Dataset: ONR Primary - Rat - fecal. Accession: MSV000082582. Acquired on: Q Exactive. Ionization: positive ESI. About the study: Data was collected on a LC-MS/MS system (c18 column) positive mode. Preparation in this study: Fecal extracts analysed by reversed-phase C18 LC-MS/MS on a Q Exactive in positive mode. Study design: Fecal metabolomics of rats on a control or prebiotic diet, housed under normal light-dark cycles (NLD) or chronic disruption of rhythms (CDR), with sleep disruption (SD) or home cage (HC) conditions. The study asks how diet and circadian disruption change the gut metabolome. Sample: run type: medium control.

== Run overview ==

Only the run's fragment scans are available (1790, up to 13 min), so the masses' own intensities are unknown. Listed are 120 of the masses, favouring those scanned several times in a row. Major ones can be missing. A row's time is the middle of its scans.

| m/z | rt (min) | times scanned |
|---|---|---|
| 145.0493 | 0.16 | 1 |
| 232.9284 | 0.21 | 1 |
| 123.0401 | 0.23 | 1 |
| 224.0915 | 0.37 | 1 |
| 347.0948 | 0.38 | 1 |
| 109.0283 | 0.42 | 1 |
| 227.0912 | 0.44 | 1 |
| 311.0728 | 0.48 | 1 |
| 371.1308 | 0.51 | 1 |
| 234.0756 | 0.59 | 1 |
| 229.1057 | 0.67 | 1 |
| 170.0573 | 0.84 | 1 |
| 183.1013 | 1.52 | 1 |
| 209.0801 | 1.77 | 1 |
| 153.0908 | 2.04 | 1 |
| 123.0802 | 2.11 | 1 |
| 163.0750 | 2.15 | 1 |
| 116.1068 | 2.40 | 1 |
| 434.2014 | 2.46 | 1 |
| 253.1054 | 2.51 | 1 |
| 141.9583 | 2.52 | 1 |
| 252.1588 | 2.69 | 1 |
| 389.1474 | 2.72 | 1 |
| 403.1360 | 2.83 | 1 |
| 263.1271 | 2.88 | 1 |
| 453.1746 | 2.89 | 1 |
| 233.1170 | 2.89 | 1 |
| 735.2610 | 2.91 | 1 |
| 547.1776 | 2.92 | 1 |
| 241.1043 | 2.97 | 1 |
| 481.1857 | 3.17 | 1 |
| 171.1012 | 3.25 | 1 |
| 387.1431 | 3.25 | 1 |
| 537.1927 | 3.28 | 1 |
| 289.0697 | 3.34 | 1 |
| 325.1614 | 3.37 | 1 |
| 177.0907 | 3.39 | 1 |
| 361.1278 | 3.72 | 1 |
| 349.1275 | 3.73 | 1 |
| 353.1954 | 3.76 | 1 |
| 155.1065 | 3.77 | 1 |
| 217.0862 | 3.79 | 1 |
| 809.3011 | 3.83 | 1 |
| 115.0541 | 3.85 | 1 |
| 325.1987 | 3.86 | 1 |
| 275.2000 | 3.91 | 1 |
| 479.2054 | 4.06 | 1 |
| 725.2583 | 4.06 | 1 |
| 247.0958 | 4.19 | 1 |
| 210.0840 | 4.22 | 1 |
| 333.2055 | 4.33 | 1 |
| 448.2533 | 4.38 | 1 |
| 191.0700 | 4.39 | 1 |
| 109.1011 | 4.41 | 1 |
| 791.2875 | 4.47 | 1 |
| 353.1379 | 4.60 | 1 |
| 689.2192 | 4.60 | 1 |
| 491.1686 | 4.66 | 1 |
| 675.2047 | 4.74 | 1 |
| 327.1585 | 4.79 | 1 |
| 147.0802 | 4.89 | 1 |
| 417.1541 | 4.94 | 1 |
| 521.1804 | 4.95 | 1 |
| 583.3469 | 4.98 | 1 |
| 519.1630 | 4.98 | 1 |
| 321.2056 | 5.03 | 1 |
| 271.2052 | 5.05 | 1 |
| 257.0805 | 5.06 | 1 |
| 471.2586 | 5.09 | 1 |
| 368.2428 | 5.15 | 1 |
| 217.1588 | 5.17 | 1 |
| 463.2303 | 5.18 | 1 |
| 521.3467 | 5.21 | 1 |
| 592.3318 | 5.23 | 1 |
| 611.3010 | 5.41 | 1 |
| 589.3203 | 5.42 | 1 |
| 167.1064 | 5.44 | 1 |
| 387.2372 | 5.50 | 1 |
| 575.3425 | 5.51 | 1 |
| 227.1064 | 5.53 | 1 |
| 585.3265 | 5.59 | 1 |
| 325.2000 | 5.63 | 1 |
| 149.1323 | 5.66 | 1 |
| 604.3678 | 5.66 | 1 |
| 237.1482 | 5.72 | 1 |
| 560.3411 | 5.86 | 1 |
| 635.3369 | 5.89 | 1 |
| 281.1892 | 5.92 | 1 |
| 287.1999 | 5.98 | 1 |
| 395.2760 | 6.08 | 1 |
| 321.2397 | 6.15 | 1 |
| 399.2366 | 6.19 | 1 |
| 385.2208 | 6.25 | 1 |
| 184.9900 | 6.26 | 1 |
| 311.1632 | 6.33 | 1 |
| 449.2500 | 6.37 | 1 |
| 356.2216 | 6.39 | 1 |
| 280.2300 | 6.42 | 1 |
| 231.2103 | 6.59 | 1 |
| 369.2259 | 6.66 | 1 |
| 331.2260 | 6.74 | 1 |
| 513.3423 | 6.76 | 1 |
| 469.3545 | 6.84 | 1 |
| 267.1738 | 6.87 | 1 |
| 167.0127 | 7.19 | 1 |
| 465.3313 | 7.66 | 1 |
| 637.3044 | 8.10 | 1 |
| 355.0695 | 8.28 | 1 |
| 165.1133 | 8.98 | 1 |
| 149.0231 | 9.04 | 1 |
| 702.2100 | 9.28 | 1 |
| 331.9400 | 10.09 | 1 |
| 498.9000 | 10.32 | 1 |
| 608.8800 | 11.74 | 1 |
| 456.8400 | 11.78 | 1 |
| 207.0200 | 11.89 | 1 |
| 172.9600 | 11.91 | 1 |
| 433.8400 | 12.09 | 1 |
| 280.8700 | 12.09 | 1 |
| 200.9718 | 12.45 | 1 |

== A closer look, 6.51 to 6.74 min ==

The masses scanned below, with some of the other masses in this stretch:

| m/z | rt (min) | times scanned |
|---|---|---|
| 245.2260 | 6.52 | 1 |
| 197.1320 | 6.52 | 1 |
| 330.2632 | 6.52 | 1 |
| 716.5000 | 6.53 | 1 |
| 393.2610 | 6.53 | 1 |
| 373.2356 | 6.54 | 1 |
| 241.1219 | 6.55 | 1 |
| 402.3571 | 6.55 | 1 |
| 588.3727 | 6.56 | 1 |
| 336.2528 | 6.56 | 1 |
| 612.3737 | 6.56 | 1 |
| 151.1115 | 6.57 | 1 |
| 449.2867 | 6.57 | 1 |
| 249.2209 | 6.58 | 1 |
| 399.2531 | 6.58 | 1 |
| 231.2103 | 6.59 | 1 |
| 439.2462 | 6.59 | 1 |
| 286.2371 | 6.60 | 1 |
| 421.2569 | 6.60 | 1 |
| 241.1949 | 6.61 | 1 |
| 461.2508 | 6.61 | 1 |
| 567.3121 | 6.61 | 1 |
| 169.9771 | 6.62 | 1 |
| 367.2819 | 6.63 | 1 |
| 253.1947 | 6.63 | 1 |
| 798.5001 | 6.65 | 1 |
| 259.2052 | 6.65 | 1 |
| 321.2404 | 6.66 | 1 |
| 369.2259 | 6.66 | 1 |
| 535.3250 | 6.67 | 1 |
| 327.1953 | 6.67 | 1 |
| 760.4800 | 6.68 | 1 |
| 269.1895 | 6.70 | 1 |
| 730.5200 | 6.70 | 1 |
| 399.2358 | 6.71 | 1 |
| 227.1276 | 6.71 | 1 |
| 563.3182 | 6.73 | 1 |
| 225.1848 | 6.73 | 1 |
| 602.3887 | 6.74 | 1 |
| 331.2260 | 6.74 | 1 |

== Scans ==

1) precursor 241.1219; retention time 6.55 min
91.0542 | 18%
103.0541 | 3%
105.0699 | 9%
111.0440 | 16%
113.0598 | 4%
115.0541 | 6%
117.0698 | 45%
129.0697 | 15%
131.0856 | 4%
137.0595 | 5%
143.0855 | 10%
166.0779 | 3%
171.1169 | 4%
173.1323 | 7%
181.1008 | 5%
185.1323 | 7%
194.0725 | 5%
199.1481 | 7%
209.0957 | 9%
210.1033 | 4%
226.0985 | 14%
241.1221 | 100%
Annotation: Composition C16H17O2+; not identified further. Confidence 1.00.
Peaks:
- 241.1221 C16H17O2+ precursor
- 226.0985 C15H14O2+•
- 209.0957 C15H13O+
- 194.0725 C14H10O+•
- 185.1323 C14H17+
- 181.1008 C14H13+
- 171.1169 C13H15+
- 143.0855 C11H11+
- 137.0595 C8H9O2+
- 131.0856 C10H11+
- 129.0697 C10H9+
- 117.0698 C9H9+
- 115.0541 C9H7+
- 113.0598 C6H9O2+
- 111.0440 C6H7O2+
- 105.0699 C8H9+
- 103.0541 C8H7+
- 91.0542 C7H7+

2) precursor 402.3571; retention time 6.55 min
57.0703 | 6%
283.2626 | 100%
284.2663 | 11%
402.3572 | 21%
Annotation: Composition C23H48NO4+; not identified further. Confidence 0.98.
Peaks:
- 402.3572 C23H48NO4+ precursor
- 283.2626 C18H35O2+
- 57.0703 C4H9+

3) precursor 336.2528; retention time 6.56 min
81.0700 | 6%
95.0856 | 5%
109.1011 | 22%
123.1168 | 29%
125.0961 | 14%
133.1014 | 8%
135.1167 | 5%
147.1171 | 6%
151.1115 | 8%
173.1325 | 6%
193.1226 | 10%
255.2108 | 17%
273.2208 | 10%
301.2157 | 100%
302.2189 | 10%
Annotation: Composition C20H34NO3+; not identified further. Confidence 1.00.
Peaks:
- 301.2157 C20H29O2+
- 273.2208 C19H29O+
- 255.2108 C19H27+
- 193.1226 C12H17O2+
- 173.1325 C13H17+
- 151.1115 C10H15O+
- 147.1171 C11H15+
- 135.1167 C10H15+
- 133.1014 C10H13+
- 125.0961 C8H13O+
- 123.1168 C9H15+
- 109.1011 C8H13+
- 95.0856 C7H11+
- 81.0700 C6H9+

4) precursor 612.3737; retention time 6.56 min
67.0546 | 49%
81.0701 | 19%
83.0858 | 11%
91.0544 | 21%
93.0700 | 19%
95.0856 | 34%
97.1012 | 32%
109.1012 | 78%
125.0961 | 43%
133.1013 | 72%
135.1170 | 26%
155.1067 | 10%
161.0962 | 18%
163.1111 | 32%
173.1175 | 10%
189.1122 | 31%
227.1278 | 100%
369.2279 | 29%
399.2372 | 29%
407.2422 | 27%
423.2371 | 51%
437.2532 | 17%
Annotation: Composition C32H54NO10+; not identified further. Confidence 0.96.
Peaks:
- 437.2532 C24H37O7+
- 423.2371 C23H35O7+
- 407.2422 C23H35O6+
- 399.2372 C21H35O7+
- 369.2279 C20H33O6+
- 227.1278 C12H19O4+
- 189.1122 C9H17O4+
- 173.1175 C9H17O3+
- 163.1111 C11H15O+
- 161.0962 C11H13O+
- 155.1067 C9H15O2+
- 135.1170 C10H15+
- 133.1013 C10H13+
- 125.0961 C8H13O+
- 109.1012 C8H13+
- 97.1012 C7H13+
- 95.0856 C7H11+
- 93.0700 C7H9+
- 91.0544 C7H7+
- 83.0858 C6H11+
- 81.0701 C6H9+
- 67.0546 C5H7+

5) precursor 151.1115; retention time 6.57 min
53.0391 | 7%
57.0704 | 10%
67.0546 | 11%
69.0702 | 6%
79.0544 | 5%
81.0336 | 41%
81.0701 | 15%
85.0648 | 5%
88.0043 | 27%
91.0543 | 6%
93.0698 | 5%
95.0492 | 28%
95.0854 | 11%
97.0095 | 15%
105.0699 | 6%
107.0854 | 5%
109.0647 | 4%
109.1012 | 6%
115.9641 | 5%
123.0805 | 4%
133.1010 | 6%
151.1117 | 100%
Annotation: Composition C10H15O+; not identified further. Confidence 1.00.
Peaks:
- 151.1117 C10H15O+ precursor
- 133.1010 C10H13+
- 123.0805 C8H11O+
- 109.1012 C8H13+
- 109.0647 C7H9O+
- 107.0854 C8H11+
- 105.0699 C8H9+
- 95.0854 C7H11+
- 95.0492 C6H7O+
- 93.0698 C7H9+
- 91.0543 C7H7+
- 85.0648 C5H9O+
- 81.0701 C6H9+
- 81.0336 C5H5O+
- 79.0544 C6H7+
- 69.0702 C5H9+
- 67.0546 C5H7+
- 57.0704 C4H9+
- 53.0391 C4H5+

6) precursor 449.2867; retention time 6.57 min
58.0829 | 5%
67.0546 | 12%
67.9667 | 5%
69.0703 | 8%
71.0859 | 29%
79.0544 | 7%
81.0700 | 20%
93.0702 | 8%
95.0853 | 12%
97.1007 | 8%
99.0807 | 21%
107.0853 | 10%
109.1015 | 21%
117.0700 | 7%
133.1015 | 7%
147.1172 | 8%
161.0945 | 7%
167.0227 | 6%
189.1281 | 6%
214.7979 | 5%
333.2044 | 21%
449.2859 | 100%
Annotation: Tentative formulas, best first: C24H42NaO6+, score 0.13. Fragments with one fitting formula: 147.1172 C11H15+, 133.1015 C10H13+, 117.0700 C9H9+, 109.1015 C8H13+, 107.0853 C8H11+, 99.0807 C6H11O+, 97.1007 C7H13+, 95.0853 C7H11+, 93.0702 C7H9+, 81.0700 C6H9+, 79.0544 C6H7+, 71.0859 C5H11+, 69.0703 C5H9+, 67.0546 C5H7+.

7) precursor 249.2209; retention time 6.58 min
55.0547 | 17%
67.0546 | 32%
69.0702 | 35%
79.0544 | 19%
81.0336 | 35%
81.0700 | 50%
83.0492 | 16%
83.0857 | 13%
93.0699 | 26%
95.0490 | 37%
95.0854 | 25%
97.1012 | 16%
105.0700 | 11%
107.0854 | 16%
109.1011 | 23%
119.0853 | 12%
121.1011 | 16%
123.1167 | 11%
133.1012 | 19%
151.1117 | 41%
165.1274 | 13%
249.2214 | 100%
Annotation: Composition C17H29O+; not identified further. Confidence 0.98.
Peaks:
- 249.2214 C17H29O+ precursor
- 165.1274 C11H17O+
- 151.1117 C10H15O+
- 133.1012 C10H13+
- 123.1167 C9H15+
- 121.1011 C9H13+
- 119.0853 C9H11+
- 109.1011 C8H13+
- 107.0854 C8H11+
- 105.0700 C8H9+
- 97.1012 C7H13+
- 95.0854 C7H11+
- 95.0490 C6H7O+
- 93.0699 C7H9+
- 83.0857 C6H11+
- 83.0492 C5H7O+
- 81.0700 C6H9+
- 81.0336 C5H5O+
- 79.0544 C6H7+
- 69.0702 C5H9+
- 67.0546 C5H7+
- 55.0547 C4H7+

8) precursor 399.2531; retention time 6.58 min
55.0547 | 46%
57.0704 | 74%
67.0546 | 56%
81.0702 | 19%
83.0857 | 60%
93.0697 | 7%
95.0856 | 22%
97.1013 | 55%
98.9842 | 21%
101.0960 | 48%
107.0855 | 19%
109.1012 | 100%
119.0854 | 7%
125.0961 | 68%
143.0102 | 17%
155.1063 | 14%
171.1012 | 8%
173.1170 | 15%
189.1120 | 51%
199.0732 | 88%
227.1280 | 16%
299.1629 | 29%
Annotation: Fragments with one fitting formula: 173.1170 C9H17O3+, 171.1012 C9H15O3+, 155.1063 C9H15O2+, 125.0961 C8H13O+, 119.0854 C9H11+, 109.1012 C8H13+, 107.0855 C8H11+, 101.0960 C6H13O+, 97.1013 C7H13+, 95.0856 C7H11+, 93.0697 C7H9+, 83.0857 C6H11+, 81.0702 C6H9+, 67.0546 C5H7+, 57.0704 C4H9+, 55.0547 C4H7+.

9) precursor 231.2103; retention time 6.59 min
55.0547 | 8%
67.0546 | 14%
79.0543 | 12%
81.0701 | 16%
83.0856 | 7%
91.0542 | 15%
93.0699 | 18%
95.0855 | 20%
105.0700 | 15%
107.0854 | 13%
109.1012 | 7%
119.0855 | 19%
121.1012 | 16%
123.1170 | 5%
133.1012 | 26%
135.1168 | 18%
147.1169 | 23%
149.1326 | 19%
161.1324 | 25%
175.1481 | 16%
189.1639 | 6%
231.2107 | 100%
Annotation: Composition C17H27+; not identified further. Confidence 1.00.
Peaks:
- 231.2107 C17H27+ precursor
- 189.1639 C14H21+
- 175.1481 C13H19+
- 161.1324 C12H17+
- 149.1326 C11H17+
- 147.1169 C11H15+
- 135.1168 C10H15+
- 133.1012 C10H13+
- 123.1170 C9H15+
- 121.1012 C9H13+
- 119.0855 C9H11+
- 109.1012 C8H13+
- 107.0854 C8H11+
- 105.0700 C8H9+
- 95.0855 C7H11+
- 93.0699 C7H9+
- 91.0542 C7H7+
- 83.0856 C6H11+
- 81.0701 C6H9+
- 79.0543 C6H7+
- 67.0546 C5H7+
- 55.0547 C4H7+

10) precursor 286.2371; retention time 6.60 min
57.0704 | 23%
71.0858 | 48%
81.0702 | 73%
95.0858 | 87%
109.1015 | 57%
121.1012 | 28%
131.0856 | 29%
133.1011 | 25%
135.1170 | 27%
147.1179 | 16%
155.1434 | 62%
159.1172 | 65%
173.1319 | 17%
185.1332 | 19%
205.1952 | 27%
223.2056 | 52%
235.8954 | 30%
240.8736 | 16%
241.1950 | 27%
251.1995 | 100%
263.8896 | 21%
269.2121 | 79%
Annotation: Ion C16H32NO3+, likely [M+NH4]+ of C16H28O3; structure open. Confidence 0.82.
Peaks:
- 251.1995 C16H27O2+
- 223.2056 C15H27O+
- 205.1952 C15H25+
- 173.1319 C13H17+
- 155.1434 C10H19O+
- 135.1170 C10H15+
- 133.1011 C10H13+
- 131.0856 C10H11+
- 121.1012 C9H13+
- 109.1015 C8H13+
- 95.0858 C7H11+
- 81.0702 C6H9+
- 71.0858 C5H11+
- 57.0704 C4H9+

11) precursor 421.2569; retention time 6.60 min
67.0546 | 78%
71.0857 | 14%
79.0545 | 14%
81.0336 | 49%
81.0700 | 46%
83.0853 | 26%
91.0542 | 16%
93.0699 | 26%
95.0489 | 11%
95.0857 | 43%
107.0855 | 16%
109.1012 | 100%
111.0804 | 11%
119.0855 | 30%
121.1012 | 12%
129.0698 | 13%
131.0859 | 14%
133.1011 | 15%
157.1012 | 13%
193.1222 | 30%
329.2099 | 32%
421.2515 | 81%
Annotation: Tentative formulas, best first: C24H37O6+, score 0.59. Under C24H37O6+: fragment formulas: 329.2099 C21H29O3+, 193.1222 C12H17O2+, 157.1012 C12H13+, 133.1011 C10H13+, 131.0859 C10H11+, 129.0698 C10H9+, 121.1012 C9H13+, 119.0855 C9H11+, 111.0804 C7H11O+, 109.1012 C8H13+, 107.0855 C8H11+, 95.0857 C7H11+, 95.0489 C6H7O+, 93.0699 C7H9+, 91.0542 C7H7+, 83.0853 C6H11+, 81.0700 C6H9+, 81.0336 C5H5O+, 79.0545 C6H7+, 71.0857 C5H11+, 67.0546 C5H7+.

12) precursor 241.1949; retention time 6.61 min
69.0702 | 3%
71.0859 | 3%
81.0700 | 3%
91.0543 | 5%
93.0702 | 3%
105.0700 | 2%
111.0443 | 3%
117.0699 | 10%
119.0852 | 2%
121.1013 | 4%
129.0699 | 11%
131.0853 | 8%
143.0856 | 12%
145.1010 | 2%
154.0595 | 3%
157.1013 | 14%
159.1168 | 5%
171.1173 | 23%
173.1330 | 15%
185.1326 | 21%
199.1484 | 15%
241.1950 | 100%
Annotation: Composition C18H25+; not identified further. Confidence 0.99.
Peaks:
- 241.1950 C18H25+ precursor
- 199.1484 C15H19+
- 185.1326 C14H17+
- 173.1330 C13H17+
- 171.1173 C13H15+
- 159.1168 C12H15+
- 157.1013 C12H13+
- 145.1010 C11H13+
- 143.0856 C11H11+
- 131.0853 C10H11+
- 129.0699 C10H9+
- 121.1013 C9H13+
- 119.0852 C9H11+
- 117.0699 C9H9+
- 105.0700 C8H9+
- 93.0702 C7H9+
- 91.0543 C7H7+
- 81.0700 C6H9+
- 71.0859 C5H11+
- 69.0702 C5H9+

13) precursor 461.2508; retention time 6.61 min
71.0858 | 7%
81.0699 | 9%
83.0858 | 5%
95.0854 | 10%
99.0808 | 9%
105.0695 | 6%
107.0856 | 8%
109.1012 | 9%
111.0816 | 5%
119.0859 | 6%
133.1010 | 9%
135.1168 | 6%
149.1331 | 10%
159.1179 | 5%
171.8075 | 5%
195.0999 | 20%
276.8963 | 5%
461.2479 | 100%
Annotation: Fragments with one fitting formula: 135.1168 C10H15+, 133.1010 C10H13+, 119.0859 C9H11+, 109.1012 C8H13+, 107.0856 C8H11+, 105.0695 C8H9+, 99.0808 C6H11O+, 95.0854 C7H11+, 83.0858 C6H11+, 81.0699 C6H9+, 71.0858 C5H11+.

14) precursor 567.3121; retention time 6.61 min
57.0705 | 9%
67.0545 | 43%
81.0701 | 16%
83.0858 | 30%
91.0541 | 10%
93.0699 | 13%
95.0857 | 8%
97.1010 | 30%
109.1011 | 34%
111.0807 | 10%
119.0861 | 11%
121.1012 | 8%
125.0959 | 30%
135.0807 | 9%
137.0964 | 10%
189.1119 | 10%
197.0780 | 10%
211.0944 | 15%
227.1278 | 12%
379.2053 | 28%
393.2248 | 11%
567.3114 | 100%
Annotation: Fragments with one fitting formula: 137.0964 C9H13O+, 135.0807 C9H11O+, 125.0959 C8H13O+, 121.1012 C9H13+, 111.0807 C7H11O+, 109.1011 C8H13+, 97.1010 C7H13+, 95.0857 C7H11+, 93.0699 C7H9+, 91.0541 C7H7+, 83.0858 C6H11+, 81.0701 C6H9+, 67.0545 C5H7+. Possible markers: 91.0541 (benzyl or tropylium).

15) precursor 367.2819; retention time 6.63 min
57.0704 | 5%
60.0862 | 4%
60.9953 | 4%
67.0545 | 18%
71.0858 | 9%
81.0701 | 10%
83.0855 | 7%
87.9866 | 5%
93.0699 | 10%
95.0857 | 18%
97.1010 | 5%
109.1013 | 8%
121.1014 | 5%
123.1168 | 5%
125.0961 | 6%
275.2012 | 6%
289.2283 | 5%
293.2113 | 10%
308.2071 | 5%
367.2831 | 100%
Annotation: Fragments with one fitting formula: 125.0961 C8H13O+, 123.1168 C9H15+, 121.1014 C9H13+, 109.1013 C8H13+, 97.1010 C7H13+, 95.0857 C7H11+, 93.0699 C7H9+, 83.0855 C6H11+, 81.0701 C6H9+, 71.0858 C5H11+, 67.0545 C5H7+, 57.0704 C4H9+.

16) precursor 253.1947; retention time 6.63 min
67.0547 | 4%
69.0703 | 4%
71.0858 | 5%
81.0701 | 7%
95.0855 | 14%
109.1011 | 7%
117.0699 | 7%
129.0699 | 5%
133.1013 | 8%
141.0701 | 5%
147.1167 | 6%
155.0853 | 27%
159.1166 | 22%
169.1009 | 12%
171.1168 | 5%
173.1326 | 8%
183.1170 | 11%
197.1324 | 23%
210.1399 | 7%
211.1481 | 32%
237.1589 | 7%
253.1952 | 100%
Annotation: Composition C19H25+; not identified further. Confidence 1.00.
Peaks:
- 253.1952 C19H25+ precursor
- 211.1481 C16H19+
- 210.1399 C16H18+•
- 197.1324 C15H17+
- 183.1170 C14H15+
- 173.1326 C13H17+
- 171.1168 C13H15+
- 169.1009 C13H13+
- 159.1166 C12H15+
- 155.0853 C12H11+
- 147.1167 C11H15+
- 141.0701 C11H9+
- 133.1013 C10H13+
- 129.0699 C10H9+
- 117.0699 C9H9+
- 109.1011 C8H13+
- 95.0855 C7H11+
- 81.0701 C6H9+
- 71.0858 C5H11+
- 69.0703 C5H9+
- 67.0547 C5H7+

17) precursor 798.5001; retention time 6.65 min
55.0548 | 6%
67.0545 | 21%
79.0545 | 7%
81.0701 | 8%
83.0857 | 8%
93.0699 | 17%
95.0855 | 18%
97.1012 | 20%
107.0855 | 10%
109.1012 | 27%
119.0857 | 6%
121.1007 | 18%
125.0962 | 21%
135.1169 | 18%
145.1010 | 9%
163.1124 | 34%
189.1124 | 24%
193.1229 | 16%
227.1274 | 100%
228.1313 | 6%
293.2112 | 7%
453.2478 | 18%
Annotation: Fragments with one fitting formula: 145.1010 C11H13+, 135.1169 C10H15+, 125.0962 C8H13O+, 121.1007 C9H13+, 119.0857 C9H11+, 109.1012 C8H13+, 107.0855 C8H11+, 97.1012 C7H13+, 95.0855 C7H11+, 93.0699 C7H9+, 83.0857 C6H11+, 81.0701 C6H9+, 79.0545 C6H7+, 67.0545 C5H7+, 55.0548 C4H7+.

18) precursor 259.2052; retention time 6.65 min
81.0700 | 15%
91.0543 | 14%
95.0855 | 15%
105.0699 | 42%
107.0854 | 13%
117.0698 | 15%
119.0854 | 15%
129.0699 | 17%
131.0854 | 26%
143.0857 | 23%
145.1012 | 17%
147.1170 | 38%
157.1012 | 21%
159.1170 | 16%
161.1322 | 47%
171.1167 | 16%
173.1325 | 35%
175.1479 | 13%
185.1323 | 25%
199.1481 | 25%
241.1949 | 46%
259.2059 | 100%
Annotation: Composition C18H27O+; not identified further. Confidence 1.00.
Peaks:
- 259.2059 C18H27O+ precursor
- 241.1949 C18H25+
- 199.1481 C15H19+
- 185.1323 C14H17+
- 175.1479 C13H19+
- 173.1325 C13H17+
- 171.1167 C13H15+
- 161.1322 C12H17+
- 159.1170 C12H15+
- 157.1012 C12H13+
- 147.1170 C11H15+
- 145.1012 C11H13+
- 143.0857 C11H11+
- 131.0854 C10H11+
- 129.0699 C10H9+
- 119.0854 C9H11+
- 117.0698 C9H9+
- 107.0854 C8H11+
- 105.0699 C8H9+
- 95.0855 C7H11+
- 91.0543 C7H7+
- 81.0700 C6H9+

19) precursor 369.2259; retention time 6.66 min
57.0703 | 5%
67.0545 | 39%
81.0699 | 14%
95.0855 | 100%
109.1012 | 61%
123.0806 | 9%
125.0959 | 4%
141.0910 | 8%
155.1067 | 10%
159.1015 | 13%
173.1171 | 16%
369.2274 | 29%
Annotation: Composition C20H33O6+; not identified further. Confidence 0.95.
Peaks:
- 369.2274 C20H33O6+ precursor
- 173.1171 C9H17O3+
- 159.1015 C8H15O3+
- 155.1067 C9H15O2+
- 141.0910 C8H13O2+
- 125.0959 C8H13O+
- 123.0806 C8H11O+
- 109.1012 C8H13+
- 95.0855 C7H11+
- 81.0699 C6H9+
- 67.0545 C5H7+
- 57.0703 C4H9+

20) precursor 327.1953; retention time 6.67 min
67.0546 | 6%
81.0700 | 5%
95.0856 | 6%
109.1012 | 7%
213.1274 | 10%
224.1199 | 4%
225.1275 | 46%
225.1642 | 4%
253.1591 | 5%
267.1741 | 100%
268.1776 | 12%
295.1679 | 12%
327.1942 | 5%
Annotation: Ion C21H27O3+, likely [M+H]+ of C21H26O3; structure open. Confidence 0.72.
Possible structures (probability):
- COC(=O)C1(C)CCCC2(C)C1=CC(=O)c1cc(C(C)C)ccc12 as [M+H]+, p=44%
- COC(=O)C1(C)CCCC2(C)c3ccc(C(C)C)cc3C(=O)C(O)C12 as [M+H-H2O]+, p=16%
- other, p=40%
Peaks:
- 327.1942 C21H27O3+ precursor
- 267.1741 C19H23O+
- 253.1591 C18H21O+
- 225.1642 C17H21+
- 225.1275 C16H17O+
- 213.1274 C15H17O+
- 109.1012 C8H13+
- 95.0856 C7H11+
- 81.0700 C6H9+
- 67.0546 C5H7+

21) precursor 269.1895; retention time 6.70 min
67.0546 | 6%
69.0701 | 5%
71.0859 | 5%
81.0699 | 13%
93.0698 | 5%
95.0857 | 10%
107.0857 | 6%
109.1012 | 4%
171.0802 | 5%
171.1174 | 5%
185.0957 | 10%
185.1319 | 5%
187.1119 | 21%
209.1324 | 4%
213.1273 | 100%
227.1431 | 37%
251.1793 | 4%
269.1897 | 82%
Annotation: Composition C19H25O+; not identified further. Confidence 1.00.
Peaks:
- 269.1897 C19H25O+ precursor
- 251.1793 C19H23+
- 227.1431 C16H19O+
- 213.1273 C15H17O+
- 209.1324 C16H17+
- 187.1119 C13H15O+
- 185.1319 C14H17+
- 185.0957 C13H13O+
- 171.1174 C13H15+
- 171.0802 C12H11O+
- 109.1012 C8H13+
- 107.0857 C8H11+
- 95.0857 C7H11+
- 93.0698 C7H9+
- 81.0699 C6H9+
- 71.0859 C5H11+
- 69.0701 C5H9+
- 67.0546 C5H7+

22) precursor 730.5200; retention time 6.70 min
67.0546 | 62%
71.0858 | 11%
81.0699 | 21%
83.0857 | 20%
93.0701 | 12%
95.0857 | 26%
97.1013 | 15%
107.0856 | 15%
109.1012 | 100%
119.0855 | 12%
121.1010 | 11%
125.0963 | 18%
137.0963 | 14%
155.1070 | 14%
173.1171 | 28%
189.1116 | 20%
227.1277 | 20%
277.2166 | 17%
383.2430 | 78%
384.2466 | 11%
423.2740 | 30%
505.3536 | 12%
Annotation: Tentative formulas, best first: C38H72N3O10+, score 0.09. Fragments with one fitting formula: 173.1171 C9H17O3+, 155.1070 C9H15O2+, 137.0963 C9H13O+, 125.0963 C8H13O+, 121.1010 C9H13+, 119.0855 C9H11+, 109.1012 C8H13+, 107.0856 C8H11+, 97.1013 C7H13+, 95.0857 C7H11+, 93.0701 C7H9+, 83.0857 C6H11+, 81.0699 C6H9+, 71.0858 C5H11+, 67.0546 C5H7+.

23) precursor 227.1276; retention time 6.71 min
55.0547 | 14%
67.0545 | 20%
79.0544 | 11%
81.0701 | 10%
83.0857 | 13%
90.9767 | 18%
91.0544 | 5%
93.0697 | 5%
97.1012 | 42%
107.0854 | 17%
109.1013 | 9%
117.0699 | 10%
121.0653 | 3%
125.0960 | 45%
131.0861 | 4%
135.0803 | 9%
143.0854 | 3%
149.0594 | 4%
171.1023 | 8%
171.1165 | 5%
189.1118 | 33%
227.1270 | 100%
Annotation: Composition C12H19O4+; not identified further. May be an in-source fragment. Confidence 0.99.
Peaks:
- 227.1270 C12H19O4+ precursor
- 189.1118 C9H17O4+
- 171.1023 C9H15O3+
- 149.0594 C9H9O2+
- 143.0854 C11H11+
- 135.0803 C9H11O+
- 131.0861 C10H11+
- 125.0960 C8H13O+
- 121.0653 C8H9O+
- 117.0699 C9H9+
- 109.1013 C8H13+
- 107.0854 C8H11+
- 97.1012 C7H13+
- 93.0697 C7H9+
- 91.0544 C7H7+
- 83.0857 C6H11+
- 81.0701 C6H9+
- 79.0544 C6H7+
- 67.0545 C5H7+
- 55.0547 C4H7+

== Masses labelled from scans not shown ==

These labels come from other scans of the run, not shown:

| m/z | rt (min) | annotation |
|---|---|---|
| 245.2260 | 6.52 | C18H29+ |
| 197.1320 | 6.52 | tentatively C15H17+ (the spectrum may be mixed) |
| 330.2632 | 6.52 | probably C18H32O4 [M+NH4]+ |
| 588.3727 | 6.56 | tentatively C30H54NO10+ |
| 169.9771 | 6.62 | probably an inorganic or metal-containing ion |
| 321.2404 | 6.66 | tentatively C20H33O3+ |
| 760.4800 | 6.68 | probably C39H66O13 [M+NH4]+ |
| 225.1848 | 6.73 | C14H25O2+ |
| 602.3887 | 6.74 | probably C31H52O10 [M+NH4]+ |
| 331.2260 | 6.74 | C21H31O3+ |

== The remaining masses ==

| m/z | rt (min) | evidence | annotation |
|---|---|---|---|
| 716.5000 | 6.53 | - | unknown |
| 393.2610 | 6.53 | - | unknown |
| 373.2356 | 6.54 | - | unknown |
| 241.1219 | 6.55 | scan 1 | C16H17O2+ |
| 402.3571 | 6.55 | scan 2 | C23H48NO4+ |
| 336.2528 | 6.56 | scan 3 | C20H34NO3+ |
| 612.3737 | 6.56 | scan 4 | C32H54NO10+ |
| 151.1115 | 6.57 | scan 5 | C10H15O+ |
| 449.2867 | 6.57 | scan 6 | unknown |
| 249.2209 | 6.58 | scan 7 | C17H29O+ |
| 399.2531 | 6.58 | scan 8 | unknown |
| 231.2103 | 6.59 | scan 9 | C17H27+ |
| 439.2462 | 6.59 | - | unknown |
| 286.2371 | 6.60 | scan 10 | probably C16H28O3 [M+NH4]+ |
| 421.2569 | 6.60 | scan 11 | unknown |
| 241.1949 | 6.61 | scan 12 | C18H25+ |
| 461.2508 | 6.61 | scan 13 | unknown |
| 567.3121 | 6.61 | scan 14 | unknown |
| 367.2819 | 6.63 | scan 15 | unknown |
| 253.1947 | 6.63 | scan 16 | C19H25+ |
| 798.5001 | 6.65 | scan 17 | unknown |
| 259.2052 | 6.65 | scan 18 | C18H27O+ |
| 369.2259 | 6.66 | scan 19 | C20H33O6+ |
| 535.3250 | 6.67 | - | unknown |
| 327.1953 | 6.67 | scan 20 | probably C21H26O3 [M+H]+ |
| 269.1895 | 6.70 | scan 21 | C19H25O+ |
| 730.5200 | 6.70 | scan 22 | unknown |
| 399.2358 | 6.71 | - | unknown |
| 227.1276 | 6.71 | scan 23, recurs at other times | C12H19O4+ (perhaps background, or a peak's tail) |
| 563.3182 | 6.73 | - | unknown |